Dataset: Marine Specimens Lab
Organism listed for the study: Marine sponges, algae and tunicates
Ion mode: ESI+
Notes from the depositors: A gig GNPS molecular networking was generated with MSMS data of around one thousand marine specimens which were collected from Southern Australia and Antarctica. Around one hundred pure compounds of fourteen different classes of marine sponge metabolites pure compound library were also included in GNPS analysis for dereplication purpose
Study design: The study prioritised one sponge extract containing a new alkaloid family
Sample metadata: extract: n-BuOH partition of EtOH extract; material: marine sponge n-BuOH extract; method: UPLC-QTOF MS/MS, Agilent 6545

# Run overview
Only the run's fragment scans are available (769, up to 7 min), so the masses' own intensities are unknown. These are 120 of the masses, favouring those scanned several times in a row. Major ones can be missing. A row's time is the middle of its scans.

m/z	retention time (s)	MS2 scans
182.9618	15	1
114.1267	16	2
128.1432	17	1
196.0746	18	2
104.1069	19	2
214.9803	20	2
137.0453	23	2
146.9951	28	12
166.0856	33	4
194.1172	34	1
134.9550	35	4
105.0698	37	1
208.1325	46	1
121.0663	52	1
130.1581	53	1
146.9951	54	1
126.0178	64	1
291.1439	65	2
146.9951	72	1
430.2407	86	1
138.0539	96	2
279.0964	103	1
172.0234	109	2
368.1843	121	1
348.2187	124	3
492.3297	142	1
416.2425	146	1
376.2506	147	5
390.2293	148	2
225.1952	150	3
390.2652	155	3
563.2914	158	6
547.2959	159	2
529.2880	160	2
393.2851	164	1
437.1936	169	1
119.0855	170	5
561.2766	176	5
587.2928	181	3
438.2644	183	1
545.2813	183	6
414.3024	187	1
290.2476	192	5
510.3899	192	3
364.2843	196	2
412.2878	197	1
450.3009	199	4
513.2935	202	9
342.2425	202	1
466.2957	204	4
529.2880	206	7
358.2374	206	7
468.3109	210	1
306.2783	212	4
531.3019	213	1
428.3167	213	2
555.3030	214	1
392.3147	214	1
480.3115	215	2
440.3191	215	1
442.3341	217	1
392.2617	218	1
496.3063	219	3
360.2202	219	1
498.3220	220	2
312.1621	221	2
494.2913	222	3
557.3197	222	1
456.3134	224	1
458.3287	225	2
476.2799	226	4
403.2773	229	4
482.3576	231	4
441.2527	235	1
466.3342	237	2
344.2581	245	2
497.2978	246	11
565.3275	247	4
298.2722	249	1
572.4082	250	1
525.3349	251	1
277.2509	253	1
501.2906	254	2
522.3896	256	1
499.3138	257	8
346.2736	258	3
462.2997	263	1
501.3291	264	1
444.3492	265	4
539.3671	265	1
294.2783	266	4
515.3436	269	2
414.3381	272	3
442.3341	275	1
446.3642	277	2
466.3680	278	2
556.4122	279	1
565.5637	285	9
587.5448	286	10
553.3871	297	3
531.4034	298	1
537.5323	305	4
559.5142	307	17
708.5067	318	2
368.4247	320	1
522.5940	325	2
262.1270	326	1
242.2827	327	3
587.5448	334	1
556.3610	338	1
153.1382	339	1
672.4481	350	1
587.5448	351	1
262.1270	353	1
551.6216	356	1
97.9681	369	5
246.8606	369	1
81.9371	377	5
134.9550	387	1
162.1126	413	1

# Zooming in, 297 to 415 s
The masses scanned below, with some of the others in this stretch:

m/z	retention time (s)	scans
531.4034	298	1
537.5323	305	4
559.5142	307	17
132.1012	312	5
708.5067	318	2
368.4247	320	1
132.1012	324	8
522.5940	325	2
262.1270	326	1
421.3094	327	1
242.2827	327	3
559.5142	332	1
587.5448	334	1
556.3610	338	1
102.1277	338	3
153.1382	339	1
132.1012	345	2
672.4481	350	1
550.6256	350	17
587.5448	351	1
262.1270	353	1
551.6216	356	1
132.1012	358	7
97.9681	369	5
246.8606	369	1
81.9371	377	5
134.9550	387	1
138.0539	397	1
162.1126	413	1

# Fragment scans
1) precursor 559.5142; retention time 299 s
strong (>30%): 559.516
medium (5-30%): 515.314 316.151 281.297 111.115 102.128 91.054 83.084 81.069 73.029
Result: Ion formula C34H68N2NaO2+; adduct and structure open. Another ion of the same compound would help confirm this.

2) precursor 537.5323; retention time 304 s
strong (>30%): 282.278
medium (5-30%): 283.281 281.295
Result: [M+H]+ of C34H68N2O2; a weak lead is N-[2-(hexadecanoylamino)ethyl]hexadecanamide, CCCCCCCCCCCCCCCC(=O)NCCNC(=O)CCCCCCCCCCCCCCC or something close to it. Confidence 0.67.
Peak formulas, by exact mass:
- 281.295 = C18H37N2+
- 282.278 = C18H36NO+

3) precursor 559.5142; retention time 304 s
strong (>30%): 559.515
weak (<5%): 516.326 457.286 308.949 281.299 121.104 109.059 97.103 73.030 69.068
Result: Appears at about the same time as scan 2, and together they fit one molecule, C34H68N2O2, as [M+H]+ there and [M+Na]+ here. The ion is then C34H68N2NaO2+.

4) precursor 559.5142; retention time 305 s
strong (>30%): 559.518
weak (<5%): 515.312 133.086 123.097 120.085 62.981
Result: Comes out with scan 2, and the two masses fit one molecule, C34H68N2O2, as [M+H]+ there and [M+Na]+ here. The ion is then C34H68N2NaO2+.

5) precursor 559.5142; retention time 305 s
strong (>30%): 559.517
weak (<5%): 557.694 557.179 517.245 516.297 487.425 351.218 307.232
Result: Comes out with scan 2, and together they fit one molecule, C34H68N2O2, as [M+H]+ there and [M+Na]+ here. So this ion is probably C34H68N2NaO2+.

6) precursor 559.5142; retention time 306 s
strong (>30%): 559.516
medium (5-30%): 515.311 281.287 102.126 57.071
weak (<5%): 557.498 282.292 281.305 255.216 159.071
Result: Comes out with scan 2, and together they fit one molecule, C34H68N2O2, as [M+H]+ there and [M+Na]+ here. So this ion is probably C34H68N2NaO2+.

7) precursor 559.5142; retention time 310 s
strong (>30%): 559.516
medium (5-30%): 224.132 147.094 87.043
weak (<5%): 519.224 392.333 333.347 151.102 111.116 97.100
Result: Comes out with scan 2, and the two masses fit one molecule, C34H68N2O2, as [M+H]+ there and [M+Na]+ here. From this scan alone: Fragments with one fitting formula: 111.116 C8H15+, 97.100 C7H13+, 87.043 C4H7O2+. No formula scored well. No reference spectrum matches.

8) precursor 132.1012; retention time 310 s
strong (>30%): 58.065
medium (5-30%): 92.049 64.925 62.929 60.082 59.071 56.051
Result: Ion C6H14NO2+, likely [M+H]+ of C6H13NO2; structure open. A better scan would help confirm this. Confidence 0.87.
Peak formulas, by exact mass:
- 58.065 = C3H8N+ (C3H6O2 lost)
Ranked candidates for C6H13NO2 [M+H]+:
- Alanine betaine, CC(C(=O)[O-])[N+](C)(C)C: 17%
- other: 83%

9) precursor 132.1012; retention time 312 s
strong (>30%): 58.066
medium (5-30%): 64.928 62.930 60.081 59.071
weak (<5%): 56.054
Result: [M+H]+ of C6H13NO2; probably Beta-alanine betaine, C[N+](C)(C)CCC(=O)[O-] or a near isomer. Confidence 0.74. Class: Organonitrogen compounds.
Peak formulas, by exact mass:
- 58.066 = C3H8N+ dimethyliminium
- 60.081 = C3H10N+ protonated trimethylamine

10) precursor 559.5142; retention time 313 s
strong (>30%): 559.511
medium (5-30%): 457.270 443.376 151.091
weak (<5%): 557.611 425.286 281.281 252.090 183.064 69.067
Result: Comes out with scan 2, and the two masses fit one molecule, C34H68N2O2, as [M+H]+ there and [M+Na]+ here. So this ion is probably C34H68N2NaO2+.

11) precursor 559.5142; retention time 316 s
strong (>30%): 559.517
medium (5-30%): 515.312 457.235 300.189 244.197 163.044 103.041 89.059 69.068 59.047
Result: This mass peaks at the same time as that of scan 2, and the two masses fit one molecule, C34H68N2O2, as [M+H]+ there and [M+Na]+ here. The ion is then C34H68N2NaO2+.

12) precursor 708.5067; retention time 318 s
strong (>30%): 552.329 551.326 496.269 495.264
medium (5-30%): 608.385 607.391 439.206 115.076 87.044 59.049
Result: Fragments with one fitting formula: 115.076 C6H11O2+, 87.044 C4H7O2+, 59.049 C3H7O+. No formula scored well. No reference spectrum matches.

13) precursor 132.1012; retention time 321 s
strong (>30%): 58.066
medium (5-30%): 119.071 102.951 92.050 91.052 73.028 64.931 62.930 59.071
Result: Ion formula C6H14NO2+; adduct and structure open. A better scan would help confirm this. Some main peaks are unassigned, so the spectrum may be mixed.

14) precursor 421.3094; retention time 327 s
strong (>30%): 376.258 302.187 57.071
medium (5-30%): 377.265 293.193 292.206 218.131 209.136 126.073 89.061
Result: Fragments with one fitting formula: 89.061 C4H9O2+, 57.071 C4H9+. Commonly read as 89.061 (polyethylene glycol unit), though other structures fit. No formula scored well. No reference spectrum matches.

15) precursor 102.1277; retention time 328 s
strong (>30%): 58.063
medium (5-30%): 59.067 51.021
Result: Ion formula C6H16N+; adduct and structure open. A better scan would help confirm this. Some main peaks are unassigned, so the spectrum may be mixed.

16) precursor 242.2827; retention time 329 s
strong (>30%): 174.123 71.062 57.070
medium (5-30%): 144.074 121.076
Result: Ion formula C16H36N+; adduct and structure open. Some main peaks are unassigned, so the spectrum may be mixed.

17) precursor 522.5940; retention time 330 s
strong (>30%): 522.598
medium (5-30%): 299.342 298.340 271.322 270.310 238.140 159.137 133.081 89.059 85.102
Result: Tentative composition C36H76N+. A better scan would help confirm this.

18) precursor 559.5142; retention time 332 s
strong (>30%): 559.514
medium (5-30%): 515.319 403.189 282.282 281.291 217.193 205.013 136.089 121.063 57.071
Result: Tentative composition C34H68N2NaO2+. Another ion of the same compound would help confirm this.

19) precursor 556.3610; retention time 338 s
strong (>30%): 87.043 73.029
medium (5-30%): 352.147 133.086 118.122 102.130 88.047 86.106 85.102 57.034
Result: Fragments with one fitting formula: 118.122 C6H16NO+, 87.043 C4H7O2+, 85.102 C6H13+, 73.029 C3H5O2+, 57.034 C3H5O+. Ranked ion formulas (unconfirmed): C33H50NO6+, score 0.36; C26H55NO9P+, score 0.16. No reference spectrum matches.

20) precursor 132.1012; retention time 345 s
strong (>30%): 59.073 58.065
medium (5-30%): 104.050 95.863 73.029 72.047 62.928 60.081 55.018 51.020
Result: [M+H]+ of C6H13NO2; probably Beta-alanine betaine, C[N+](C)(C)CCC(=O)[O-] or a near isomer. Confidence 0.74.
Peak formulas, by exact mass:
- 55.018 = C3H3O+
- 58.065 = C3H8N+ dimethyliminium
- 60.081 = C3H10N+ protonated trimethylamine
- 73.029 = C3H5O2+ (C3H9N lost)

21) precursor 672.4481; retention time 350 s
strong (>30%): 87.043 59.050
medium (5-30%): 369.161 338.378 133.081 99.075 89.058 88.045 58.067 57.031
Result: Fragments with one fitting formula: 89.058 C4H9O2+, 87.043 C4H7O2+, 59.050 C3H7O+. No formula scored well. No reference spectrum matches.

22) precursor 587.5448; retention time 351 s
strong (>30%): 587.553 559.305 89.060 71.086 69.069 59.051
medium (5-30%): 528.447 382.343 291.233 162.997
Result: Fragments with one fitting formula: 89.060 C4H9O2+, 71.086 C5H11+, 69.069 C5H9+. Commonly read as 89.060 (polyethylene glycol unit), though other structures fit. No formula scored well. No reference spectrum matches.

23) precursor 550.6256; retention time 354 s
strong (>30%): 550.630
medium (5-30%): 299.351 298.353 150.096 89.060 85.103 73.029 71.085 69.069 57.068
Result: Tentative composition C38H80N+.

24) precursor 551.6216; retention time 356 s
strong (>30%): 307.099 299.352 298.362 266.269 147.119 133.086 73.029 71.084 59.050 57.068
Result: Fragments with one fitting formula: 73.029 C3H5O2+, 71.084 C5H11+, 59.050 C3H7O+, 57.068 C4H9+. No formula scored well. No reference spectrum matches.

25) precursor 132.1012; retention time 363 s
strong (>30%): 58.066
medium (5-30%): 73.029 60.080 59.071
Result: [M+H]+ of C6H13NO2; probably Beta-alanine betaine, C[N+](C)(C)CCC(=O)[O-] or a near isomer. Confidence 0.76.
Peak formulas, by exact mass:
- 58.066 = C3H8N+ dimethyliminium
- 60.080 = C3H10N+ protonated trimethylamine
- 73.029 = C3H5O2+ (C3H9N lost)

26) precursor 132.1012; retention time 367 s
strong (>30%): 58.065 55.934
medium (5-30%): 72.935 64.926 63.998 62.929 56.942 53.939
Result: Ion C6H14NO2+, likely [M+H]+ of C6H13NO2; structure open. Confidence 0.72. Class: Carboxylic acids and derivatives.
Peak formulas, by exact mass:
- 58.065 = C3H8N+ (C3H6O2 lost)

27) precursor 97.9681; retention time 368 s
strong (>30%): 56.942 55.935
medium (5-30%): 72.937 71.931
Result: Reads as inorganic or metal-containing ion. Confidence 0.80.

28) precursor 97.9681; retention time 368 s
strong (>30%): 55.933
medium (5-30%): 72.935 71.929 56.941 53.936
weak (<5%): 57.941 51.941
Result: Reads as inorganic or metal-containing ion. Confidence 0.80.

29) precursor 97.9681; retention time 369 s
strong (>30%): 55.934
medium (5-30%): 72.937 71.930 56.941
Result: Reads as inorganic or metal-containing ion. Confidence 0.80.

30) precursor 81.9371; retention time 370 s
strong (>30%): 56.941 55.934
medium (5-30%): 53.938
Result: Reads as inorganic or metal-containing ion. Confidence 0.80.

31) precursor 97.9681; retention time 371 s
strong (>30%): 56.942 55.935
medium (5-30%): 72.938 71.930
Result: Reads as inorganic or metal-containing ion. Confidence 0.80.

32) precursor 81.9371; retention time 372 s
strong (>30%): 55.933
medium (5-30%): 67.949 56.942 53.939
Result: Reads as inorganic or metal-containing ion. Confidence 0.80.

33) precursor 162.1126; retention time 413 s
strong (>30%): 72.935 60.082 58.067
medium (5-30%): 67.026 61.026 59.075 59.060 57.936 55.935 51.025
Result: Tentative composition C7H16NO3+. A better scan would help confirm this. Some main peaks are unassigned, so the spectrum may be mixed.

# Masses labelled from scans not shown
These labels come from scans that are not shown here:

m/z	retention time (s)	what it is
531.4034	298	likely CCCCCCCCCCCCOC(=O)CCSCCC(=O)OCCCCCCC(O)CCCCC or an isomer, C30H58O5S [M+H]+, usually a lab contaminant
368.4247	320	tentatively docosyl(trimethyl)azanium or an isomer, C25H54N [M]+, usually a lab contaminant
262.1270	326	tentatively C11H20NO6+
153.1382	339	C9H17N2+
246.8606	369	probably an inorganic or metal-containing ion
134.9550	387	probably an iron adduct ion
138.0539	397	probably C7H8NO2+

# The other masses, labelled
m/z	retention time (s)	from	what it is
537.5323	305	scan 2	tentatively N-[2-(hexadecanoylamino)ethyl]hexadecanamide or an isomer, C34H68N2O2 [M+H]+, usually a lab contaminant
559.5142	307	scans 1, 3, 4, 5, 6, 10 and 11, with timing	probably [M+Na]+ of the molecule that gives 537.5323 (tentatively N-[2-(hexadecanoylamino)ethyl]hexadecanamide or an isomer), usually a lab contaminant
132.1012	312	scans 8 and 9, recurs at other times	likely Beta-alanine betaine or an isomer, C6H13NO2 [M+H]+ (perhaps background, or a peak's tail)
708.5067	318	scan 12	not assigned
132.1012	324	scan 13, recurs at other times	probably C6H14NO2+ (the spectrum may be mixed) (perhaps background, or a peak's tail)
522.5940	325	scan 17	tentatively C36H76N+
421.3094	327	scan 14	not assigned
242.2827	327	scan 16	probably C16H36N+ (the spectrum may be mixed)
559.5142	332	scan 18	tentatively C34H68N2NaO2+
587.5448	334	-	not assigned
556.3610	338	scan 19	not assigned
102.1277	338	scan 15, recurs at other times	probably C6H16N+ (the spectrum may be mixed) (perhaps background, or a peak's tail)
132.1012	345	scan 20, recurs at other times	likely Beta-alanine betaine or an isomer, C6H13NO2 [M+H]+ (perhaps background, or a peak's tail)
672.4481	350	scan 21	not assigned
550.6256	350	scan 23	tentatively C38H80N+
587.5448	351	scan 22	not assigned
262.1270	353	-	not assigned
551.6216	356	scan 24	not assigned
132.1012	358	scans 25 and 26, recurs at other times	likely Beta-alanine betaine or an isomer, C6H13NO2 [M+H]+ (perhaps background, or a peak's tail)
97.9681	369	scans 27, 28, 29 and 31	probably an inorganic or metal-containing ion
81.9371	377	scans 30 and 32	probably an inorganic or metal-containing ion
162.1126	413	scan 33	tentatively C7H16NO3+ (the spectrum may be mixed)

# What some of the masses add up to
- At 305 s, 2 masses probably come from one molecule, tentatively N-[2-(hexadecanoylamino)ethyl]hexadecanamide or an isomer (C34H68N2O2), usually a lab contaminant: 537.5323 [M+H]+ and 559.5142 [M+Na]+.